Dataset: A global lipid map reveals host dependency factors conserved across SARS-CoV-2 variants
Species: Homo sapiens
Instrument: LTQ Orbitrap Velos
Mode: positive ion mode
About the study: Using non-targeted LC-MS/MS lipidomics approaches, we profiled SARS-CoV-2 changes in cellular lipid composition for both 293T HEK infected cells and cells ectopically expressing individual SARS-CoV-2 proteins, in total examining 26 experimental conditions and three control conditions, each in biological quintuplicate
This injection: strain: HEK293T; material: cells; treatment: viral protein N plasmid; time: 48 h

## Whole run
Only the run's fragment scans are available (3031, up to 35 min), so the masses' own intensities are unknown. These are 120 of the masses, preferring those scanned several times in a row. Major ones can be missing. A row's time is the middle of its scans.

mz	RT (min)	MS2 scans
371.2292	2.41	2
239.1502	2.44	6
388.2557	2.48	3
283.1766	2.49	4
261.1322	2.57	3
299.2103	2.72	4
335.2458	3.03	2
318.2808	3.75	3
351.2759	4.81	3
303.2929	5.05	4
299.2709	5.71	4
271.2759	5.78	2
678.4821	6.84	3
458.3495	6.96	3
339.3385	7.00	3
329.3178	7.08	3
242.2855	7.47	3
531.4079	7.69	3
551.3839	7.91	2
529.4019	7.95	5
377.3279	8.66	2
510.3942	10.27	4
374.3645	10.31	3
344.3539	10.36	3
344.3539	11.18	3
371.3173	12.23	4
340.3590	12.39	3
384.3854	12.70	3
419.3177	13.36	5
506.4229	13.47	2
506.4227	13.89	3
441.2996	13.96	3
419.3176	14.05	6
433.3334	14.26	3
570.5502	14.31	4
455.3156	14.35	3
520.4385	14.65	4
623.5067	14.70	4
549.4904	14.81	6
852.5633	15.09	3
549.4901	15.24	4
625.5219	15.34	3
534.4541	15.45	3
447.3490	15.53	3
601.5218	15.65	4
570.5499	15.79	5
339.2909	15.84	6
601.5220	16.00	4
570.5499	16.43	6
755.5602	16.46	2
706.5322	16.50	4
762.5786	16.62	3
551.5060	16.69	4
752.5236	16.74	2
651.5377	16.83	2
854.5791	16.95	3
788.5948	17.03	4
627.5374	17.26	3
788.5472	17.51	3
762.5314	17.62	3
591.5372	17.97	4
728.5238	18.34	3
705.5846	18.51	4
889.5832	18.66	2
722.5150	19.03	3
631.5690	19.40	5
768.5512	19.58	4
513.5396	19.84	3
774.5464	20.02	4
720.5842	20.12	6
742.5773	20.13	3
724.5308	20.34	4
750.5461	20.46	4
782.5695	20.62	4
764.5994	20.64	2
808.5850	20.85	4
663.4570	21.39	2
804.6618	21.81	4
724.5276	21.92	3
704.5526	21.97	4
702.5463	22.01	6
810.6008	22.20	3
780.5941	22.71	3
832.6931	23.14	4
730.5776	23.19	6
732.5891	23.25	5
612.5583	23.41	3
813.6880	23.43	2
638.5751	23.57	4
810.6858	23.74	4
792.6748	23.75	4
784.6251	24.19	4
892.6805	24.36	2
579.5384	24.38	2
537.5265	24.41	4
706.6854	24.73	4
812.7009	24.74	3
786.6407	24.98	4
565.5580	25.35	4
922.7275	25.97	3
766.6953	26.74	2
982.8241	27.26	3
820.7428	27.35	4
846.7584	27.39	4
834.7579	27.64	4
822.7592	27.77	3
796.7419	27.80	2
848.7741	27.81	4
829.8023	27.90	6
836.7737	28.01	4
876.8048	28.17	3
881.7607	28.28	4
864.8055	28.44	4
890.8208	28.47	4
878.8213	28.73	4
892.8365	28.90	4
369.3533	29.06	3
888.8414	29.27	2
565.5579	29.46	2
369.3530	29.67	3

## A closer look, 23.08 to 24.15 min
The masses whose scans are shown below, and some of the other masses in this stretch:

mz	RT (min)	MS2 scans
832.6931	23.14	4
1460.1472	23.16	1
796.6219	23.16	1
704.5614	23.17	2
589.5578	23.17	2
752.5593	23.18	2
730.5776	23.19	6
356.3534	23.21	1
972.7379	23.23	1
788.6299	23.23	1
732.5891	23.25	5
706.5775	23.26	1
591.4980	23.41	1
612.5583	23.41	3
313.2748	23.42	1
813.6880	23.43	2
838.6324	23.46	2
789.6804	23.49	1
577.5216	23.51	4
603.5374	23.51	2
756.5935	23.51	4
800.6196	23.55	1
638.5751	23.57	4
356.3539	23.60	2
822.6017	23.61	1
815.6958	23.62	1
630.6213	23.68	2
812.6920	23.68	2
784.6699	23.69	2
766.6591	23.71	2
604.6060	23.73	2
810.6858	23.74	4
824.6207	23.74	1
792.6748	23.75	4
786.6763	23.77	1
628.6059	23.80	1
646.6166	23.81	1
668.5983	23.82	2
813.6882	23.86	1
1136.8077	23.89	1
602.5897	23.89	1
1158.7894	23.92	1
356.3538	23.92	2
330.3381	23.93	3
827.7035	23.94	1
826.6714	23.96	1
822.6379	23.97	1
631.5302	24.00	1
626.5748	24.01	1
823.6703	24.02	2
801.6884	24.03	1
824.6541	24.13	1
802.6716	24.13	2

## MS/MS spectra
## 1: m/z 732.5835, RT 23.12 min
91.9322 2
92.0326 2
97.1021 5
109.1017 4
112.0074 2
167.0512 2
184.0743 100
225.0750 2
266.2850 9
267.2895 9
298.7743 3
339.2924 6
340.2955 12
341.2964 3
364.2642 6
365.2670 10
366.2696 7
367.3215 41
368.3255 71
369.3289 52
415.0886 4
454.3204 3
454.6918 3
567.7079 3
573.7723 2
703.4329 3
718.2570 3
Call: Ion formula probably C41H81NO7P+. The selected precursor is its M+2 isotope peak.

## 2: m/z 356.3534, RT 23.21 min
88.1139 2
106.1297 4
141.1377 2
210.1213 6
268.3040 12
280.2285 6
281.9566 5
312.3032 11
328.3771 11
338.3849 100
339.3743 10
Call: Ion formula probably C22H46NO2+. Much of the strong signal is not assigned to this ion.

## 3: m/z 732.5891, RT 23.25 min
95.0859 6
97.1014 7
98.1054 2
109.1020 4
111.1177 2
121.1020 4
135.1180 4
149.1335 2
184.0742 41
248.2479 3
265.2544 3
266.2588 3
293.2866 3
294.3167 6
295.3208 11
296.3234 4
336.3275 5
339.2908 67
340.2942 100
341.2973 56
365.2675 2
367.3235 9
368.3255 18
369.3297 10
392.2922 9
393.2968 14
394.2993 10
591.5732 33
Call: By mass alone: 97.1014 C7H13+, 95.0859 C7H11+.

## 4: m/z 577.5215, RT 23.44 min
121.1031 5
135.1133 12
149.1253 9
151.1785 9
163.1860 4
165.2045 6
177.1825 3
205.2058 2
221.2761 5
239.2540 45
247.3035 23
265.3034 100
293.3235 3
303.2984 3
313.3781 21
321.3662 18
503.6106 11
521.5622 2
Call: Ion formula probably C37H69O4+. Much of the strong signal is not assigned to this ion.

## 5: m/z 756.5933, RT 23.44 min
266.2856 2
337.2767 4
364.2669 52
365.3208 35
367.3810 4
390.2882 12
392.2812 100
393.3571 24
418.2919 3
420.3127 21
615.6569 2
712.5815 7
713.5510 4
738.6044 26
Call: Ion formula probably C43H83NO7P+. Class: Glycerophospholipids.
Fragment ions: 365.3208: C20H46O3P+; 392.2812: C23H38NO4+; 420.3127: C25H42NO4+

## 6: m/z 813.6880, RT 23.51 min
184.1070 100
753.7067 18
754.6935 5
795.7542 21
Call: Ion formula probably C47H94N2O6P+. A better scan would help confirm this. Much of the strong signal is not assigned to this ion.

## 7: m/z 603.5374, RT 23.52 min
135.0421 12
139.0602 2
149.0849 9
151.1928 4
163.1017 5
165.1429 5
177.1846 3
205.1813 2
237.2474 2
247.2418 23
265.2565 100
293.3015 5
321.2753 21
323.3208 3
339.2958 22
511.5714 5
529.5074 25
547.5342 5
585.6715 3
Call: Ion formula probably C39H71O4+. Much of the strong signal is not assigned to this ion.

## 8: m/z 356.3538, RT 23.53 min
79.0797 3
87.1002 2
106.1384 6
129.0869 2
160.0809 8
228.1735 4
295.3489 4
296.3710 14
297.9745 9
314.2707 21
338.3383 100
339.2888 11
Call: Ion formula probably C22H46NO2+.

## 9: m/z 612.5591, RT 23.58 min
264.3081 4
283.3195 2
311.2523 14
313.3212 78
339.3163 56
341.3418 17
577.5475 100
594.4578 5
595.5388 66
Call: Tentatively the lipid Cer 37:1;O4 (C37H73NO5, [M+H]+).

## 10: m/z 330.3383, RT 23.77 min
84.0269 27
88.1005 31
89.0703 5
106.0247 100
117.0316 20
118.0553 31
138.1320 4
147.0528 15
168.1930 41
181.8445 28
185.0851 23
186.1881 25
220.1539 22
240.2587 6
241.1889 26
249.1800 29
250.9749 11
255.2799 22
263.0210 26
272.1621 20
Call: Ion formula probably C20H44NO2+. Much of the strong signal is not assigned to this ion.

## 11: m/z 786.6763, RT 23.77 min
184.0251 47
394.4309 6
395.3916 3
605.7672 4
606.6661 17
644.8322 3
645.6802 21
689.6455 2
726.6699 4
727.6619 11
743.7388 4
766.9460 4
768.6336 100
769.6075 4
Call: Ion formula probably C46H90NO8+. The selected precursor is its M+2 isotope peak.

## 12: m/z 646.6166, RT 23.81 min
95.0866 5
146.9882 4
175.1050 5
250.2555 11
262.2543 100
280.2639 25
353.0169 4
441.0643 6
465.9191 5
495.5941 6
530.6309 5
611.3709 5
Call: C42H80NO3+; most likely C42H79NO3 as [M+H]+. No structure assigned. A better scan would help confirm this.
Fragment ions: 95.0866: C7H11+; 262.2543: C18H32N+; 280.2639: C18H34NO+

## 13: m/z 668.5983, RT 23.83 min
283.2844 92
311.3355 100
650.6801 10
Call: Elutes with scan 12, and the two masses fit one molecule, C42H79NO3, as [M+H]+ there and [M+Na]+ here. The ion is then C42H79NNaO3+.

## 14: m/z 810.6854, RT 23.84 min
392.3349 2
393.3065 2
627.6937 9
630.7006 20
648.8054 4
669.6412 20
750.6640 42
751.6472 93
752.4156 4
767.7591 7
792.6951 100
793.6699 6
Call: Ion formula probably C48H92NO8+. A better scan would help confirm this.
Fragment ions: 669.6412: C42H85O5+; 750.6640: C46H88NO6+; 751.6472: C46H87O7+

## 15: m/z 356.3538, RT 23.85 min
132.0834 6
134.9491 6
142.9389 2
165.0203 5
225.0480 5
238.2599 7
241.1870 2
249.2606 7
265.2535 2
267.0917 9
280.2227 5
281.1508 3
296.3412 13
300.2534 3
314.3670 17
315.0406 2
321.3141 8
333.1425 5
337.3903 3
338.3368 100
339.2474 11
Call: Ion formula probably C22H46NO2+. Much of the strong signal is not assigned to this ion.

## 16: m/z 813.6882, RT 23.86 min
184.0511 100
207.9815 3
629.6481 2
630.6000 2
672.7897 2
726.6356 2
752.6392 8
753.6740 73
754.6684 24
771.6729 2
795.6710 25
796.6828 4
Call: Ion formula probably C47H94N2O6P+. A better scan would help confirm this.

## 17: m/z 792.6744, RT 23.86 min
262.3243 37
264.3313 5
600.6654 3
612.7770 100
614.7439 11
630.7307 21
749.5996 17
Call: Ion formula C48H90NO7+; adduct and structure open. A better scan would help confirm this. Much of the strong signal is not assigned to this ion.

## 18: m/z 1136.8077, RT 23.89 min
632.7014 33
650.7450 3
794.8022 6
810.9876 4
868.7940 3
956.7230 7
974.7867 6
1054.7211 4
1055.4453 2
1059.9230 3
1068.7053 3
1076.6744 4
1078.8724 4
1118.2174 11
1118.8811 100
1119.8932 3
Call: Ion formula probably C60H114NO18+. A better scan would help confirm this. Much of the strong signal is not assigned to this ion.

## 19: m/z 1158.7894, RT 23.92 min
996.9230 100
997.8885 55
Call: Ion formula probably C60H113NNaO18+. This ion alone may not settle the call.

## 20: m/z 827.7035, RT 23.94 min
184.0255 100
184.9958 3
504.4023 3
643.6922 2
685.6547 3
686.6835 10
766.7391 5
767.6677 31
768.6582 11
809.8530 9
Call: Ion formula probably C48H96N2O6P+. A better scan would help confirm this.

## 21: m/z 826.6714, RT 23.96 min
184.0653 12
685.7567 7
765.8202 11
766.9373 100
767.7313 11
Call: Ion formula probably C48H93NO7P+. A better scan would help confirm this. Much of the strong signal is not assigned to this ion.

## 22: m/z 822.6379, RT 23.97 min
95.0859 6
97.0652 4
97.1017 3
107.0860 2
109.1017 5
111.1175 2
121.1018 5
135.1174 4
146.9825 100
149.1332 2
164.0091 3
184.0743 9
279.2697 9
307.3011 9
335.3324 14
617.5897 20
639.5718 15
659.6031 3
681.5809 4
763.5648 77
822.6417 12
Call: C46H90NNaO7P+; most likely C46H90NO7P as [M+Na]+. No structure assigned. Class: Glycerophospholipids.
Fragment ions: 95.0859: C7H11+; 109.1017: C8H13+; 121.1018: C9H13+; 146.9825: C2H5NaO4P+; 279.2697: C19H35O+; 307.3011: C21H39O+; 335.3324: C23H43O+; 617.5897: C41H77O3+; 639.5718: C41H76NaO3+; 763.5648: C43H81NaO7P+; 822.6417: C46H90NNaO7P+ precursor

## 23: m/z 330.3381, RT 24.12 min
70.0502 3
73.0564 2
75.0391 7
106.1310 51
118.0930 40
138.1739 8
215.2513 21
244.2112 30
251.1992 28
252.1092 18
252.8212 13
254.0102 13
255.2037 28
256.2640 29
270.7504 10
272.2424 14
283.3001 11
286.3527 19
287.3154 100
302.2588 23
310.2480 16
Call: Ion formula C20H44NO2+; adduct and structure open. Much of the strong signal is not assigned to this ion.

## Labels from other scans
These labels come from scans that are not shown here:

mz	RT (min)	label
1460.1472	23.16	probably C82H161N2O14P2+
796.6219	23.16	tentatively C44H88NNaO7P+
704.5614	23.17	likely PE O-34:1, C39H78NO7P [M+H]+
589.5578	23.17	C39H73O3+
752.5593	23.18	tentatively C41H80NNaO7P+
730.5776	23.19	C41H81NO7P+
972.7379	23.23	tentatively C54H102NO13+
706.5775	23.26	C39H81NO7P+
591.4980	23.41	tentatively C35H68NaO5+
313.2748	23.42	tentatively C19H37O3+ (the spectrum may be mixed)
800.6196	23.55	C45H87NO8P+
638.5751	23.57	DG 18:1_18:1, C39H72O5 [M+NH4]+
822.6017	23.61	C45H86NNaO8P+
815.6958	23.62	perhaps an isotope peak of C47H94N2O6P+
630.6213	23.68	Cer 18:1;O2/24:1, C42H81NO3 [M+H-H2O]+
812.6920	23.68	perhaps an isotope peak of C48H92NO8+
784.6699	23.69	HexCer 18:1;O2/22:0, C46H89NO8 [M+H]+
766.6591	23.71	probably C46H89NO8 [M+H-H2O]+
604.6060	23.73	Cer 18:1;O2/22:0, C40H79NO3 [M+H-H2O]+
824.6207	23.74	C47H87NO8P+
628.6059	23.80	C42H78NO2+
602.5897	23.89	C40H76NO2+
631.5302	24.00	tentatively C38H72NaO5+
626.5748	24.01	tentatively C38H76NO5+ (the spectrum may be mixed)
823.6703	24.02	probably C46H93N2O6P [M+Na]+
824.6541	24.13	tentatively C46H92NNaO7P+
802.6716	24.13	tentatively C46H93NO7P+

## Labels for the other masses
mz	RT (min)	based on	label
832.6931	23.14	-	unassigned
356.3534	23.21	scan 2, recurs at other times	tentatively C22H46NO2+ (the spectrum may be mixed) (perhaps background, or a peak's tail)
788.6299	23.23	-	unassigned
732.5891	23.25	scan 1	perhaps an isotope peak of C41H81NO7P+
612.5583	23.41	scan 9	tentatively Cer 37:1;O4, C37H73NO5 [M+H]+
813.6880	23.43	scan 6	tentatively C47H94N2O6P+ (the spectrum may be mixed)
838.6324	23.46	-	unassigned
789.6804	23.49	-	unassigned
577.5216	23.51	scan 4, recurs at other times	tentatively C37H69O4+ (the spectrum may be mixed) (perhaps background, or a peak's tail)
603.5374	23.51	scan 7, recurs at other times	tentatively C39H71O4+ (the spectrum may be mixed) (perhaps background, or a peak's tail)
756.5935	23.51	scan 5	tentatively C43H83NO7P+
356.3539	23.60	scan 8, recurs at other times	tentatively C22H46NO2+ (perhaps background, or a peak's tail)
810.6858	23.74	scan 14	tentatively C48H92NO8+
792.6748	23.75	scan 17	probably C48H90NO7+ (the spectrum may be mixed)
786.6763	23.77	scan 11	perhaps an isotope peak of C46H90NO8+
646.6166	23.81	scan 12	probably C42H79NO3 [M+H]+
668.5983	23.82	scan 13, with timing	probably [M+Na]+ of the molecule that gives 646.6166 (C42H79NO3)
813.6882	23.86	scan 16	tentatively C47H94N2O6P+
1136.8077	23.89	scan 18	tentatively C60H114NO18+ (the spectrum may be mixed)
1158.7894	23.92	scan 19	tentatively C60H113NNaO18+
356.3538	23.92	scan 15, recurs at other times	tentatively C22H46NO2+ (the spectrum may be mixed) (perhaps background, or a peak's tail)
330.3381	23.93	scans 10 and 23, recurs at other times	tentatively C20H44NO2+ (the spectrum may be mixed) (perhaps background, or a peak's tail)
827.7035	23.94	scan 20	tentatively C48H96N2O6P+
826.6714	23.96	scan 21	tentatively C48H93NO7P+ (the spectrum may be mixed)
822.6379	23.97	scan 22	probably C46H90NO7P [M+Na]+
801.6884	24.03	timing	probably [M+H]+ of the molecule that gives 823.6703 (C46H93N2O6P)

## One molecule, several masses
- At 23.81 min, 2 masses probably come from one molecule, C42H79NO3: 646.6166 [M+H]+ and 668.5983 [M+Na]+.
- At 24.02 min, 2 masses probably come from one molecule, C46H93N2O6P: 823.6703 [M+Na]+ and 801.6884 [M+H]+.